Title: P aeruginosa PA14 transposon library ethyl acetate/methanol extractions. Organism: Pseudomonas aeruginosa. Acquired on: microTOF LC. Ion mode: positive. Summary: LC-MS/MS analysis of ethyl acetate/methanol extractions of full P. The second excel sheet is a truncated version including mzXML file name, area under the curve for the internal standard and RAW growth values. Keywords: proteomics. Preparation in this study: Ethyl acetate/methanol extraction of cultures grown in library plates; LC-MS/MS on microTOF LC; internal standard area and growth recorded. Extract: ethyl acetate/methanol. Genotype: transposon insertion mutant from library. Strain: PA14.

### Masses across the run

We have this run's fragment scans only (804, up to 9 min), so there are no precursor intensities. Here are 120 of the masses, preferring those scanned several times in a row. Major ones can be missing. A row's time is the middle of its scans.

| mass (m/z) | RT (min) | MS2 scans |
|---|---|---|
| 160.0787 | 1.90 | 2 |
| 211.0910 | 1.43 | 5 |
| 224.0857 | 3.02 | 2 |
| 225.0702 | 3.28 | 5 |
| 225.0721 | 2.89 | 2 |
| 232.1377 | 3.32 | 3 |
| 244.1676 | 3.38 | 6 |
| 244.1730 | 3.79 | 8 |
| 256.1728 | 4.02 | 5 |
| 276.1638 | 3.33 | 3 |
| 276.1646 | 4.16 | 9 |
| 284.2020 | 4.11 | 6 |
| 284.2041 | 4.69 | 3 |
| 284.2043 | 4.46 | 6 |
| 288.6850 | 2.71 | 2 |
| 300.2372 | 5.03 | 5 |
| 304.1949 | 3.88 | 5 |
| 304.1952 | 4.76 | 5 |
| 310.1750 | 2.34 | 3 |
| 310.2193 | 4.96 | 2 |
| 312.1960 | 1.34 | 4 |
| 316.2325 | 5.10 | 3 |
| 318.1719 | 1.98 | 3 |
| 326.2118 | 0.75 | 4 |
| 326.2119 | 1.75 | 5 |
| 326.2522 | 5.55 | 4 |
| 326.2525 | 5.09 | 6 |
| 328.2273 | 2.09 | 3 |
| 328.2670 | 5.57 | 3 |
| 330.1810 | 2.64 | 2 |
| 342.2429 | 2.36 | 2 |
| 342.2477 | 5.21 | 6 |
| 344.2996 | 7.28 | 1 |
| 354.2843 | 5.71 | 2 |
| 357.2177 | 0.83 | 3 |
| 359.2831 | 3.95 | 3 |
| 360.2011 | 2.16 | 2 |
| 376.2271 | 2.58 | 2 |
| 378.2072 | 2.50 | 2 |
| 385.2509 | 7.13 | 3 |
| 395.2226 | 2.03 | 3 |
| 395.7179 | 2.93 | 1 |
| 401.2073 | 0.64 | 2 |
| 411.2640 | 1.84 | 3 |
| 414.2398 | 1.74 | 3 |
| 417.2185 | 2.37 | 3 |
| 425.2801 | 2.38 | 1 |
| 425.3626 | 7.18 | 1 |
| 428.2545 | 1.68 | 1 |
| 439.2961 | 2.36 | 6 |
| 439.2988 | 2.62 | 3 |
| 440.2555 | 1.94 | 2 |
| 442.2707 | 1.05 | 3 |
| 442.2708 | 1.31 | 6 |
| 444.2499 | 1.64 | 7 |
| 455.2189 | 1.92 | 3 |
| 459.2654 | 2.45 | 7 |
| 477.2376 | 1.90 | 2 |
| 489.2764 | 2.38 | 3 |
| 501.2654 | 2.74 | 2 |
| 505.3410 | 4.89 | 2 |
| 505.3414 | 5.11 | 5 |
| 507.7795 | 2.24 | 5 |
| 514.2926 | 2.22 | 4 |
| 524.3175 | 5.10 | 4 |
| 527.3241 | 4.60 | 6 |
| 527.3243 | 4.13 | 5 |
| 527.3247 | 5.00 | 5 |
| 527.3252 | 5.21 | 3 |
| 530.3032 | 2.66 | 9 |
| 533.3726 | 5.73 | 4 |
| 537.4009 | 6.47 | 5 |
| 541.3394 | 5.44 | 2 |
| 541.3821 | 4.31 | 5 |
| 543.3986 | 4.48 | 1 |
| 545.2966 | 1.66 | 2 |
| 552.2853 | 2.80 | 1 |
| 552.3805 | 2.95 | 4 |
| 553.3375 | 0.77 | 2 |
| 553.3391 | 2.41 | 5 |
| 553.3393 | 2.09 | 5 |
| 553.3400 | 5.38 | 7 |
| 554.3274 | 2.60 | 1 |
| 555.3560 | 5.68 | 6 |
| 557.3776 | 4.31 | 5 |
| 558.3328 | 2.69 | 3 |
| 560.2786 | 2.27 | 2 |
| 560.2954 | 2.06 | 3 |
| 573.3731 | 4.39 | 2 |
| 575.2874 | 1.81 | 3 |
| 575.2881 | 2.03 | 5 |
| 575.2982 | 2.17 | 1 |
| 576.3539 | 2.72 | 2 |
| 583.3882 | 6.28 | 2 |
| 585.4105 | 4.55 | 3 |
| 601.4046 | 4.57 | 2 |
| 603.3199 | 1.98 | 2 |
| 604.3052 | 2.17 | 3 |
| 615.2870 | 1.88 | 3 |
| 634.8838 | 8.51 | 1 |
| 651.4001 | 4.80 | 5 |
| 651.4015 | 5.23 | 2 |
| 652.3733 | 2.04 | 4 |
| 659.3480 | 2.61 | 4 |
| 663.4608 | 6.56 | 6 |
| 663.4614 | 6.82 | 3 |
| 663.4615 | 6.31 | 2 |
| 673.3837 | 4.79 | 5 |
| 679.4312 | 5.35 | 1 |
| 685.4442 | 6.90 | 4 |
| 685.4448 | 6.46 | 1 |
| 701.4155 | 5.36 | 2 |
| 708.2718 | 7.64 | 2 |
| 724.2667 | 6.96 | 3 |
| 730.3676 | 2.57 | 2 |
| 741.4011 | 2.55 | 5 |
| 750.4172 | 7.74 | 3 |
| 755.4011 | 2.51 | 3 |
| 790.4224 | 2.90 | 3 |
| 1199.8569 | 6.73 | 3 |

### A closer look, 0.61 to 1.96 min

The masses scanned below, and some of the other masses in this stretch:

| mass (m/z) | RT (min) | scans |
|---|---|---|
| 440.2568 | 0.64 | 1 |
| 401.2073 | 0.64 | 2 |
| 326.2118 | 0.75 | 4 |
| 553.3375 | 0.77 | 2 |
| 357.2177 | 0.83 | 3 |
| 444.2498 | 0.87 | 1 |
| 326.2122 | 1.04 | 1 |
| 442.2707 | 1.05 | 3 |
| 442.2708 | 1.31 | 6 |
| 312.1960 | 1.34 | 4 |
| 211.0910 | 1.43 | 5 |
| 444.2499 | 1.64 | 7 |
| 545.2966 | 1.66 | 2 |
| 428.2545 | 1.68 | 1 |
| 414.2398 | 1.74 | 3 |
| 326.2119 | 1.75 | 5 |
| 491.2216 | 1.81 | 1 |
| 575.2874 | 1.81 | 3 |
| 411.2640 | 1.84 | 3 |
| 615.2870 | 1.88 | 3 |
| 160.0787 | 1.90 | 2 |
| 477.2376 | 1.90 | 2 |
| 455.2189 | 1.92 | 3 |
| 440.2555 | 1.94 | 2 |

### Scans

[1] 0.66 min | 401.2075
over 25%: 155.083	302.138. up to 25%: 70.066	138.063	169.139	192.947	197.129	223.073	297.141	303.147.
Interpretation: C17H29N4O7+; most likely C17H28N4O7 as [M+H]+. No structure assigned. Confidence 0.82. Likely class: Polypeptides. This scan alone may not settle the call.
Ranked candidates for C17H28N4O7 [M+H]+: CC(C)C(N)C(=O)N1CCCC1C(=O)NCC(=O)NC(CCC(=O)O)C(=O)O (in silico): 16%; not listed: 84%
Assigned peaks: 70.066 = C4H8N+; 155.083 = C7H11N2O2+; 197.129 = C10H17N2O2+

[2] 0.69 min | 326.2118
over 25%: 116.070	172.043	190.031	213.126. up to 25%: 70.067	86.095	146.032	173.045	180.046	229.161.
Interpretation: C16H28N3O4+; most likely C16H27N3O4 as [M+H]+. No structure assigned. This scan alone may not settle the call. Confidence 0.72.
Ranked candidates for C16H27N3O4 [M+H]+: Ile-Pro-Pro, CCC(C)C(N)C(=O)N1CCCC1C(=O)N1CCCC1C(=O)O: 28%; Leu-Pro-Pro, CC(C)CC(N)C(=O)N1CCCC1C(=O)N1CCCC1C(=O)O: 25%; not listed: 47%
Assigned peaks: 70.067 = C4H8N+; 86.095 = C5H12N+; 116.070 = C5H10NO2+; 213.126 = C15H17O+

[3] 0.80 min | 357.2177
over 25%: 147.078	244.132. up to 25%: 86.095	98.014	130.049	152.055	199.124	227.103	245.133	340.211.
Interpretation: C16H29N4O5+; most likely C16H28N4O5 as [M+H]+. No structure assigned. This scan alone may not settle the call. Confidence 0.75.
Ranked candidates for C16H28N4O5 [M+H]+: Ile-Pro-Gln, CCC(C)C(N)C(=O)N1CCCC1C(=O)NC(CCC(N)=O)C(=O)O: 9%; Leu-Pro-Gln, CC(C)CC(N)C(=O)N1CCCC1C(=O)NC(CCC(N)=O)C(=O)O: 6%; not listed: 85%
Assigned peaks: 86.095 = C5H12N+; 130.049 = C5H8NO3+; 147.078 = C5H11N2O3+; 152.055 = C4H10NO5+; 199.124 = C13H15N2+; 227.103 = C10H15N2O4+; 244.132 = C15H18NO2+

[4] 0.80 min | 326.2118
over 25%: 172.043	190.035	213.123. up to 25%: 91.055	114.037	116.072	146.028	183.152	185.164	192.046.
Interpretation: Best ion formula, uncertain: C16H28N3O4+. This scan alone may not settle the call. Confidence 0.78.
Ranked candidates for C16H27N3O4 [M+H]+: Ile-Pro-Pro, CCC(C)C(N)C(=O)N1CCCC1C(=O)N1CCCC1C(=O)O: 24%; Leu-Pro-Pro, CC(C)CC(N)C(=O)N1CCCC1C(=O)N1CCCC1C(=O)O: 23%; not listed: 53%
Assigned peaks: 91.055 = C7H7+; 116.072 = C5H10NO2+; 185.164 = C10H21N2O+; 213.123 = C10H17N2O3+

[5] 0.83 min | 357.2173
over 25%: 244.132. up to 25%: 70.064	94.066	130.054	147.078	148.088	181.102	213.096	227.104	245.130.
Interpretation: [M+H]+ of C16H28N4O5; a weak lead is Ile-Pro-Gln, CCC(C)C(N)C(=O)N1CCCC1C(=O)NC(CCC(N)=O)C(=O)O or something close to it. Confidence 0.52.
Ranked candidates for C16H28N4O5 [M+H]+: Ile-Pro-Gln, CCC(C)C(N)C(=O)N1CCCC1C(=O)NC(CCC(N)=O)C(=O)O: 38%; Leu-Pro-Gln, CC(C)CC(N)C(=O)N1CCCC1C(=O)NC(CCC(N)=O)C(=O)O: 20%; not listed: 42%
Assigned peaks: 70.064 = C4H8N+; 94.066 = C6H8N+; 181.102 = C14H13+; 213.096 = C8H13N4O3+; 245.130 = C14H17N2O2+

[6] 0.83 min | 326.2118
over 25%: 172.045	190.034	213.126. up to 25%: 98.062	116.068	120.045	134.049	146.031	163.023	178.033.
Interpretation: Best ion formula, uncertain: C16H28N3O4+. This scan alone may not settle the call. Confidence 0.72.
Ranked candidates for C16H27N3O4 [M+H]+: Ile-Pro-Pro, CCC(C)C(N)C(=O)N1CCCC1C(=O)N1CCCC1C(=O)O: 20%; Leu-Pro-Pro, CC(C)CC(N)C(=O)N1CCCC1C(=O)N1CCCC1C(=O)O: 19%; not listed: 61%
Assigned peaks: 98.062 = C5H8NO+; 120.045 = C7H6NO+

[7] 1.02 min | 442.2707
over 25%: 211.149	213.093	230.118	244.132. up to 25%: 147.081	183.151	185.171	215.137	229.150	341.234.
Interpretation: Best ion formula, uncertain: C20H36N5O6+. This scan alone may not settle the call. Confidence 0.60.
Assigned peaks: 147.081 = C10H11O+; 183.151 = C10H19N2O+; 211.149 = C16H19+; 213.093 = C14H13O2+; 230.118 = C14H16NO2+

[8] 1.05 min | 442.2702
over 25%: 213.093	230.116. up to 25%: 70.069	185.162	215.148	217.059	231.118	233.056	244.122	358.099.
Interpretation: C20H36N5O6+; most likely C20H35N5O6 as [M+H]+. No structure assigned. This scan alone may not settle the call. Confidence 0.73.
Assigned peaks: 213.093 = C14H13O2+; 215.148 = C9H19N4O2+; 217.059 = C11H9N2O3+; 233.056 = C11H9N2O4+

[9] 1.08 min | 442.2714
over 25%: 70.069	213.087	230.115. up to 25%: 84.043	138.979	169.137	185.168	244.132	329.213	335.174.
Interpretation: Best ion formula, uncertain: C20H36N5O6+. This scan alone may not settle the call. Confidence 0.57.
Assigned peaks: 213.087 = C9H13N2O4+; 230.115 = C9H16N3O4+

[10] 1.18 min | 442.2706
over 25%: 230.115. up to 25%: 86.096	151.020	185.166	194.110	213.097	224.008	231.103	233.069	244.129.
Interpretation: Best ion formula, uncertain: C20H36N5O6+. This scan alone may not settle the call. Confidence 0.80.
Ranked candidates for C20H35N5O6 [M+H]+: CCC(C)C(N)C(=O)NC(C(=O)N1CCCC1C(=O)NC(CC(N)=O)C(=O)O)C(C)C (in silico): 7%; CC(C)CC(N)C(=O)NC(C(=O)N1CCCC1C(=O)NC(CC(N)=O)C(=O)O)C(C)C (in silico): 3%; not listed: 90%
Assigned peaks: 86.096 = C5H12N+; 185.166 = C10H21N2O+; 213.097 = C8H13N4O3+; 231.103 = C14H15O3+; 244.129 = C10H18N3O4+

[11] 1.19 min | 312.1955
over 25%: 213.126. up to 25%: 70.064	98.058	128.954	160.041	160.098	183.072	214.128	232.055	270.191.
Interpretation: Likely Val-pro-pro, CC(C)C(N)C(=O)N1CCCC1C(=O)N1CCCC1C(=O)O or a close isomer (C15H25N3O4, [M+H]+). Confidence 0.84. Likely class: Polypeptides. This scan alone may not settle the call.
Assigned peaks: 70.064 = C4H8N+; 98.058 = C5H8NO+; 160.098 = C7H14NO3+

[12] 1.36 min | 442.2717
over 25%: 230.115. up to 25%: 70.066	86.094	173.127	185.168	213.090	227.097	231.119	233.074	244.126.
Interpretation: C20H36N5O6+; most likely C20H35N5O6 as [M+H]+. No structure assigned. Confidence 0.83.
Ranked candidates for C20H35N5O6 [M+H]+: CCC(C)C(N)C(=O)NC(C(=O)N1CCCC1C(=O)NC(CC(N)=O)C(=O)O)C(C)C (in silico): 6%; CC(C)CC(N)C(=O)NC(C(=O)N1CCCC1C(=O)NC(CC(N)=O)C(=O)O)C(C)C (in silico): 4%; not listed: 90%
Assigned peaks: 70.066 = C4H8N+; 173.127 = C8H17N2O2+; 213.090 = C14H13O2+; 227.097 = C5H15N4O6+; 233.074 = C8H13N2O6+; 244.126 = C5H18N5O6+

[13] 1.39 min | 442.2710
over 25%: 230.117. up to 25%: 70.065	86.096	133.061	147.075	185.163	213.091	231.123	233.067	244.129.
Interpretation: C20H36N5O6+; most likely C20H35N5O6 as [M+H]+. No structure assigned. This scan alone may not settle the call. Confidence 0.80.
Assigned peaks: 70.065 = C4H8N+; 86.096 = C5H12N+; 133.061 = C4H9N2O3+; 213.091 = C14H13O2+; 230.117 = C14H16NO2+; 233.067 = C10H9N4O3+; 244.129 = C10H18N3O4+

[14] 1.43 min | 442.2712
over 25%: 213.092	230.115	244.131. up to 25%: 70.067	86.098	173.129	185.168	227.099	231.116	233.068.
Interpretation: C20H36N5O6+; most likely C20H35N5O6 as [M+H]+. No structure assigned. Confidence 0.84.
Ranked candidates for C20H35N5O6 [M+H]+: CCC(C)C(N)C(=O)NC(C(=O)N1CCCC1C(=O)NC(CC(N)=O)C(=O)O)C(C)C (in silico): 6%; CC(C)CC(N)C(=O)NC(C(=O)N1CCCC1C(=O)NC(CC(N)=O)C(=O)O)C(C)C (in silico): 4%; not listed: 90%
Assigned peaks: 70.067 = C4H8N+; 86.098 = C5H12N+; 173.129 = C8H17N2O2+; 213.092 = C14H13O2+; 227.099 = C5H15N4O6+; 233.068 = C10H9N4O3+; 244.131 = C10H18N3O4+

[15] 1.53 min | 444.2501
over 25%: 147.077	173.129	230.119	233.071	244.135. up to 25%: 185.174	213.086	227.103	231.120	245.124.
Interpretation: Best ion formula, uncertain: C19H34N5O7+. This scan alone may not settle the call. Confidence 0.72.
Assigned peaks: 147.077 = C5H11N2O3+; 173.129 = C8H17N2O2+; 185.174 = C9H21N4+; 213.086 = C9H13N2O4+; 227.103 = C10H15N2O4+; 230.119 = C14H16NO2+; 233.071 = C15H9N2O+; 244.135 = C15H18NO2+; 245.124 = C9H17N4O4+

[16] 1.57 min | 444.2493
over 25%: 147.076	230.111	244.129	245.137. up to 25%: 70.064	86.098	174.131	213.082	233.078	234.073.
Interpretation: C19H34N5O7+; most likely C19H33N5O7 as [M+H]+. No structure assigned. This scan alone may not settle the call. Confidence 0.78.
Ranked candidates for C19H33N5O7 [M+H]+: CC(C)C(NC(=O)C(N)C(C)O)C(=O)N1CCCC1C(=O)NC(CCC(N)=O)C(=O)O (in silico): 6%; CCC(C)C(NC(=O)C(N)CO)C(=O)N1CCCC1C(=O)NC(CCC(N)=O)C(=O)O (in silico): 4%; not listed: 90%
Assigned peaks: 70.064 = C4H8N+; 86.098 = C5H12N+; 147.076 = C5H11N2O3+; 213.082 = C4H13N4O6+; 234.073 = C7H12N3O6+; 244.129 = C10H18N3O4+; 245.137 = C12H21O5+

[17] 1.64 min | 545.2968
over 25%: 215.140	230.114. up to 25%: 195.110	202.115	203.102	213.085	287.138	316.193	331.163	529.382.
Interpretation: C23H41N6O9+; most likely C23H40N6O9 as [M+H]+. No structure assigned. This scan alone may not settle the call. Confidence 0.86.
Ranked candidates for C23H40N6O9 [M+H]+: CC(C)C(NC(=O)C1CCCN1C(=O)C(NC(=O)C(CCC(N)=O)NC(=O)C(N)C(C)O)C(C)O)C(=O)O (in silico): 18%; not listed: 82%
Assigned peaks: 195.110 = C5H15N4O4+; 230.114 = C9H16N3O4+; 287.138 = C16H19N2O3+; 316.193 = C19H26NO3+; 331.163 = C13H23N4O6+

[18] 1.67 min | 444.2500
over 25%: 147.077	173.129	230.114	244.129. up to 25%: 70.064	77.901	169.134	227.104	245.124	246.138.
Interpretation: C19H34N5O7+; most likely C19H33N5O7 as [M+H]+. No structure assigned. This scan alone may not settle the call. Confidence 0.83.
Ranked candidates for C19H33N5O7 [M+H]+: CC(C)C(NC(=O)C(N)C(C)O)C(=O)N1CCCC1C(=O)NC(CCC(N)=O)C(=O)O (in silico): 6%; CCC(C)C(NC(=O)C(N)CO)C(=O)N1CCCC1C(=O)NC(CCC(N)=O)C(=O)O (in silico): 4%; not listed: 90%
Assigned peaks: 70.064 = C4H8N+; 147.077 = C5H11N2O3+; 169.134 = C9H17N2O+; 173.129 = C8H17N2O2+; 227.104 = C10H15N2O4+; 230.114 = C9H16N3O4+; 244.129 = C10H18N3O4+; 245.124 = C9H17N4O4+

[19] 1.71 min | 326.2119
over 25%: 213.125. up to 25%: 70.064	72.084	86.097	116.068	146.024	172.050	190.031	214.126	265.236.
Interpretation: C16H28N3O4+; most likely C16H27N3O4 as [M+H]+. No structure assigned. This scan alone may not settle the call. Confidence 0.74.
Ranked candidates for C16H27N3O4 [M+H]+: Ile-Pro-Pro, CCC(C)C(N)C(=O)N1CCCC1C(=O)N1CCCC1C(=O)O: 25%; Leu-Pro-Pro, CC(C)CC(N)C(=O)N1CCCC1C(=O)N1CCCC1C(=O)O: 22%; not listed: 53%
Assigned peaks: 70.064 = C4H8N+; 86.097 = C5H12N+; 172.050 = C9H6N3O+

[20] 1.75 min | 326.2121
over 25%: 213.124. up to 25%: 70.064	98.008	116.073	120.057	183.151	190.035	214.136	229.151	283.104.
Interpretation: Best ion formula, uncertain: C16H28N3O4+. This scan alone may not settle the call. Confidence 0.71.
Ranked candidates for C16H27N3O4 [M+H]+: Ile-Pro-Pro, CCC(C)C(N)C(=O)N1CCCC1C(=O)N1CCCC1C(=O)O: 24%; Leu-Pro-Pro, CC(C)CC(N)C(=O)N1CCCC1C(=O)N1CCCC1C(=O)O: 22%; not listed: 54%
Assigned peaks: 70.064 = C4H8N+; 183.151 = C10H19N2O+; 213.124 = C10H17N2O3+

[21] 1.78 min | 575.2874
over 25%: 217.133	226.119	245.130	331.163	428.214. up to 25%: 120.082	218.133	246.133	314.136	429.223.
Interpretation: [M+H]+ of C27H38N6O8; a weak lead is NC(=O)CCC(NC(=O)C1CCCN1C(=O)C1CCCN1C(=O)C(N)Cc1ccccc1)C(=O)NC(CO)C(=O)O or something close to it. Confidence 0.62. Likely class: Polypeptides. This scan alone may not settle the call.
Assigned peaks: 120.082 = C8H10N+; 217.133 = C13H17N2O+; 226.119 = C10H16N3O3+

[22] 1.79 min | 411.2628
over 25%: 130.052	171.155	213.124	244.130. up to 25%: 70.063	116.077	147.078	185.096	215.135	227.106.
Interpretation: Best ion formula, uncertain: C20H35N4O5+. This scan alone may not settle the call. Confidence 0.65.
Ranked candidates for C20H34N4O5 [M+H]+: CC(C)C(N)C(=O)NC(C(=O)N1CCCC1C(=O)N1CCCC1C(=O)O)C(C)C: 23%; CC(C)C(N)C(=O)N1CCCC1C(=O)OC(=O)C1CCCN1C(=O)C(N)C(C)C: 5%; not listed: 72%
Assigned peaks: 130.052 = C5H8NO3+; 147.078 = C5H11N2O3+; 185.096 = C13H13O+; 213.124 = C10H17N2O3+; 244.130 = C10H18N3O4+

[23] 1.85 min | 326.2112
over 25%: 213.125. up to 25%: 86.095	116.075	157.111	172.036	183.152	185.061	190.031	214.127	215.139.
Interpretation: C16H28N3O4+; most likely C16H27N3O4 as [M+H]+. No structure assigned. This scan alone may not settle the call. Confidence 0.81.
Ranked candidates for C16H27N3O4 [M+H]+: Ile-Pro-Pro, CCC(C)C(N)C(=O)N1CCCC1C(=O)N1CCCC1C(=O)O: 29%; Leu-Pro-Pro, CC(C)CC(N)C(=O)N1CCCC1C(=O)N1CCCC1C(=O)O: 26%; not listed: 45%
Assigned peaks: 86.095 = C5H12N+; 172.036 = C5H6N3O4+; 215.139 = C10H19N2O3+

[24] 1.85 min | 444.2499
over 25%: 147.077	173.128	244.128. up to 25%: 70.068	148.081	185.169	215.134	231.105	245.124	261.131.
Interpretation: C19H34N5O7+; most likely C19H33N5O7 as [M+H]+. No structure assigned. This scan alone may not settle the call. Confidence 0.84.
Assigned peaks: 147.077 = C5H11N2O3+; 173.128 = C8H17N2O2+; 244.128 = C10H18N3O4+; 245.124 = C9H17N4O4+; 261.131 = C12H21O6+

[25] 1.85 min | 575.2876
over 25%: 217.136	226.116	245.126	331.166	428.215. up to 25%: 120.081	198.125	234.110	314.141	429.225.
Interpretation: [M+H]+ of C27H38N6O8; a weak lead is NC(=O)CCC(NC(=O)C1CCCN1C(=O)C1CCCN1C(=O)C(N)Cc1ccccc1)C(=O)NC(CO)C(=O)O or something close to it. This scan alone may not settle the call. Confidence 0.66.
Assigned peaks: 120.081 = C8H10N+; 217.136 = C13H17N2O+; 226.116 = C5H16N5O5+; 429.225 = C21H29N6O4+

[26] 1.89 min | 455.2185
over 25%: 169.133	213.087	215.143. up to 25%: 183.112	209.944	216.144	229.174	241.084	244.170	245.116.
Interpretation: Best ion formula, uncertain: C20H31N4O8+. This scan alone may not settle the call. Confidence 0.65.
Ranked candidates for C20H30N4O8 [M+H]+: CC(C)C(NC(=O)C1CCCN1C(=O)C(CCC(=O)O)NC(=O)C1CCC(=O)N1)C(=O)O (in silico): 12%; not listed: 88%
Assigned peaks: 169.133 = C9H17N2O+; 183.112 = C9H15N2O2+; 213.087 = C9H13N2O4+; 215.143 = C15H19O+; 244.170 = C16H22NO+

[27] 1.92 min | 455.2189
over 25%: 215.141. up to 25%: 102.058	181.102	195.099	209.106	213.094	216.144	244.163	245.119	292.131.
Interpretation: Best ion formula, uncertain: C20H31N4O8+. This scan alone may not settle the call. Confidence 0.70.
Ranked candidates for C20H30N4O8 [M+H]+: CC(C)C(NC(=O)C1CCCN1C(=O)C(CCC(=O)O)NC(=O)C1CCC(=O)N1)C(=O)O (in silico): 14%; not listed: 86%
Assigned peaks: 181.102 = C14H13+; 195.099 = C6H15N2O5+; 209.106 = C14H13N2+; 244.163 = C11H22N3O3+

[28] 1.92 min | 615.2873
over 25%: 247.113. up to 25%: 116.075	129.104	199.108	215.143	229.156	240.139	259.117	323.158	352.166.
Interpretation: C26H43N6O9S+; most likely C26H42N6O9S as [M+H]+. No structure assigned. This scan alone may not settle the call. Confidence 0.80.
Ranked candidates for C26H42N6O9S [M+H]+: CSCCC(NC(=O)C1CCCN1C(=O)C(CCC(=O)O)NC(=O)C(CCCCN)NC(=O)C1CCC(=O)N1)C(=O)O (in silico): 17%; not listed: 83%
Assigned peaks: 129.104 = C6H13N2O+; 199.108 = C9H15N2O3+; 215.143 = C15H19O+

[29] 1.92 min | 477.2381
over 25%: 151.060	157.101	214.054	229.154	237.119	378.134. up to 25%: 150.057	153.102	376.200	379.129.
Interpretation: C20H37N4O7S+; most likely C20H36N4O7S as [M+H]+. No structure assigned. This scan alone may not settle the call. Confidence 0.84.
Ranked candidates for C20H36N4O7S [M+H]+: CCC(C)C(NC(=O)C1CCCN1C(=O)C(CCS(C)=O)NC(=O)C(N)C(C)O)C(=O)O (in silico): 7%; CC(C)CC(NC(=O)C1CCCN1C(=O)C(CCS(C)=O)NC(=O)C(N)C(C)O)C(=O)O (in silico): 3%; not listed: 90%
Assigned peaks: 150.057 = C5H12NO2S+; 153.102 = C8H13N2O+; 157.101 = C12H13+; 214.054 = C9H12NO3S+; 229.154 = C11H21N2O3+; 378.134 = C14H24N3O7S+; 379.129 = C13H23N4O7S+

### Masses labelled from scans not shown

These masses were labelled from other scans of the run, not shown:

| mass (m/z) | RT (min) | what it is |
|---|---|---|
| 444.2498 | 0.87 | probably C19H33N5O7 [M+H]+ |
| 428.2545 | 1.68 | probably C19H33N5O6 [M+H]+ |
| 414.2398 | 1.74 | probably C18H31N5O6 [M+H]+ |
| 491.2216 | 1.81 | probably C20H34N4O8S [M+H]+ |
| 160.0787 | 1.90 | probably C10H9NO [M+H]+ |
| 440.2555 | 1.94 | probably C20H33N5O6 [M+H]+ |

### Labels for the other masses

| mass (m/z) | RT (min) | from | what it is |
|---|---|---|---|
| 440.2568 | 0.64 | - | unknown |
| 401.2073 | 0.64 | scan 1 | probably C17H28N4O7 [M+H]+ |
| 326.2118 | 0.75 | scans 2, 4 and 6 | probably C16H27N3O4 [M+H]+ |
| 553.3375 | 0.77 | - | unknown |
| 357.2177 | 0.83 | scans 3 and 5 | tentatively Ile-Pro-Gln or an isomer, C16H28N4O5 [M+H]+ |
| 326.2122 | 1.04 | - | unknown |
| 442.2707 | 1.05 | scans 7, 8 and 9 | probably C20H35N5O6 [M+H]+ |
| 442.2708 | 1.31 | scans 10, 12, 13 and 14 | probably C20H35N5O6 [M+H]+ |
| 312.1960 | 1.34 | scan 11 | likely Val-pro-pro or an isomer, C15H25N3O4 [M+H]+ |
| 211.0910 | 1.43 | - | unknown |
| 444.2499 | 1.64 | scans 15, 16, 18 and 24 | probably C19H33N5O7 [M+H]+ |
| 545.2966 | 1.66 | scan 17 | probably C23H40N6O9 [M+H]+ |
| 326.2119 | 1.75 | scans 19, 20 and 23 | probably C16H27N3O4 [M+H]+ |
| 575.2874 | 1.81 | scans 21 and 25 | tentatively NC(=O)CCC(NC(=O)C1CCCN1C(=O)C1CCCN1C(=O)C(N)Cc1ccccc1)C(=O)NC(CO)C(=O)O or an isomer, C27H38N6O8 [M+H]+ |
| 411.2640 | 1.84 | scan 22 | tentatively C20H35N4O5+ |
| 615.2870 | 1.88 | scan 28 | probably C26H42N6O9S [M+H]+ |
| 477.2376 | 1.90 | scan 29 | probably C20H36N4O7S [M+H]+ |
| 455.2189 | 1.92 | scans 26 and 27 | tentatively C20H31N4O8+ |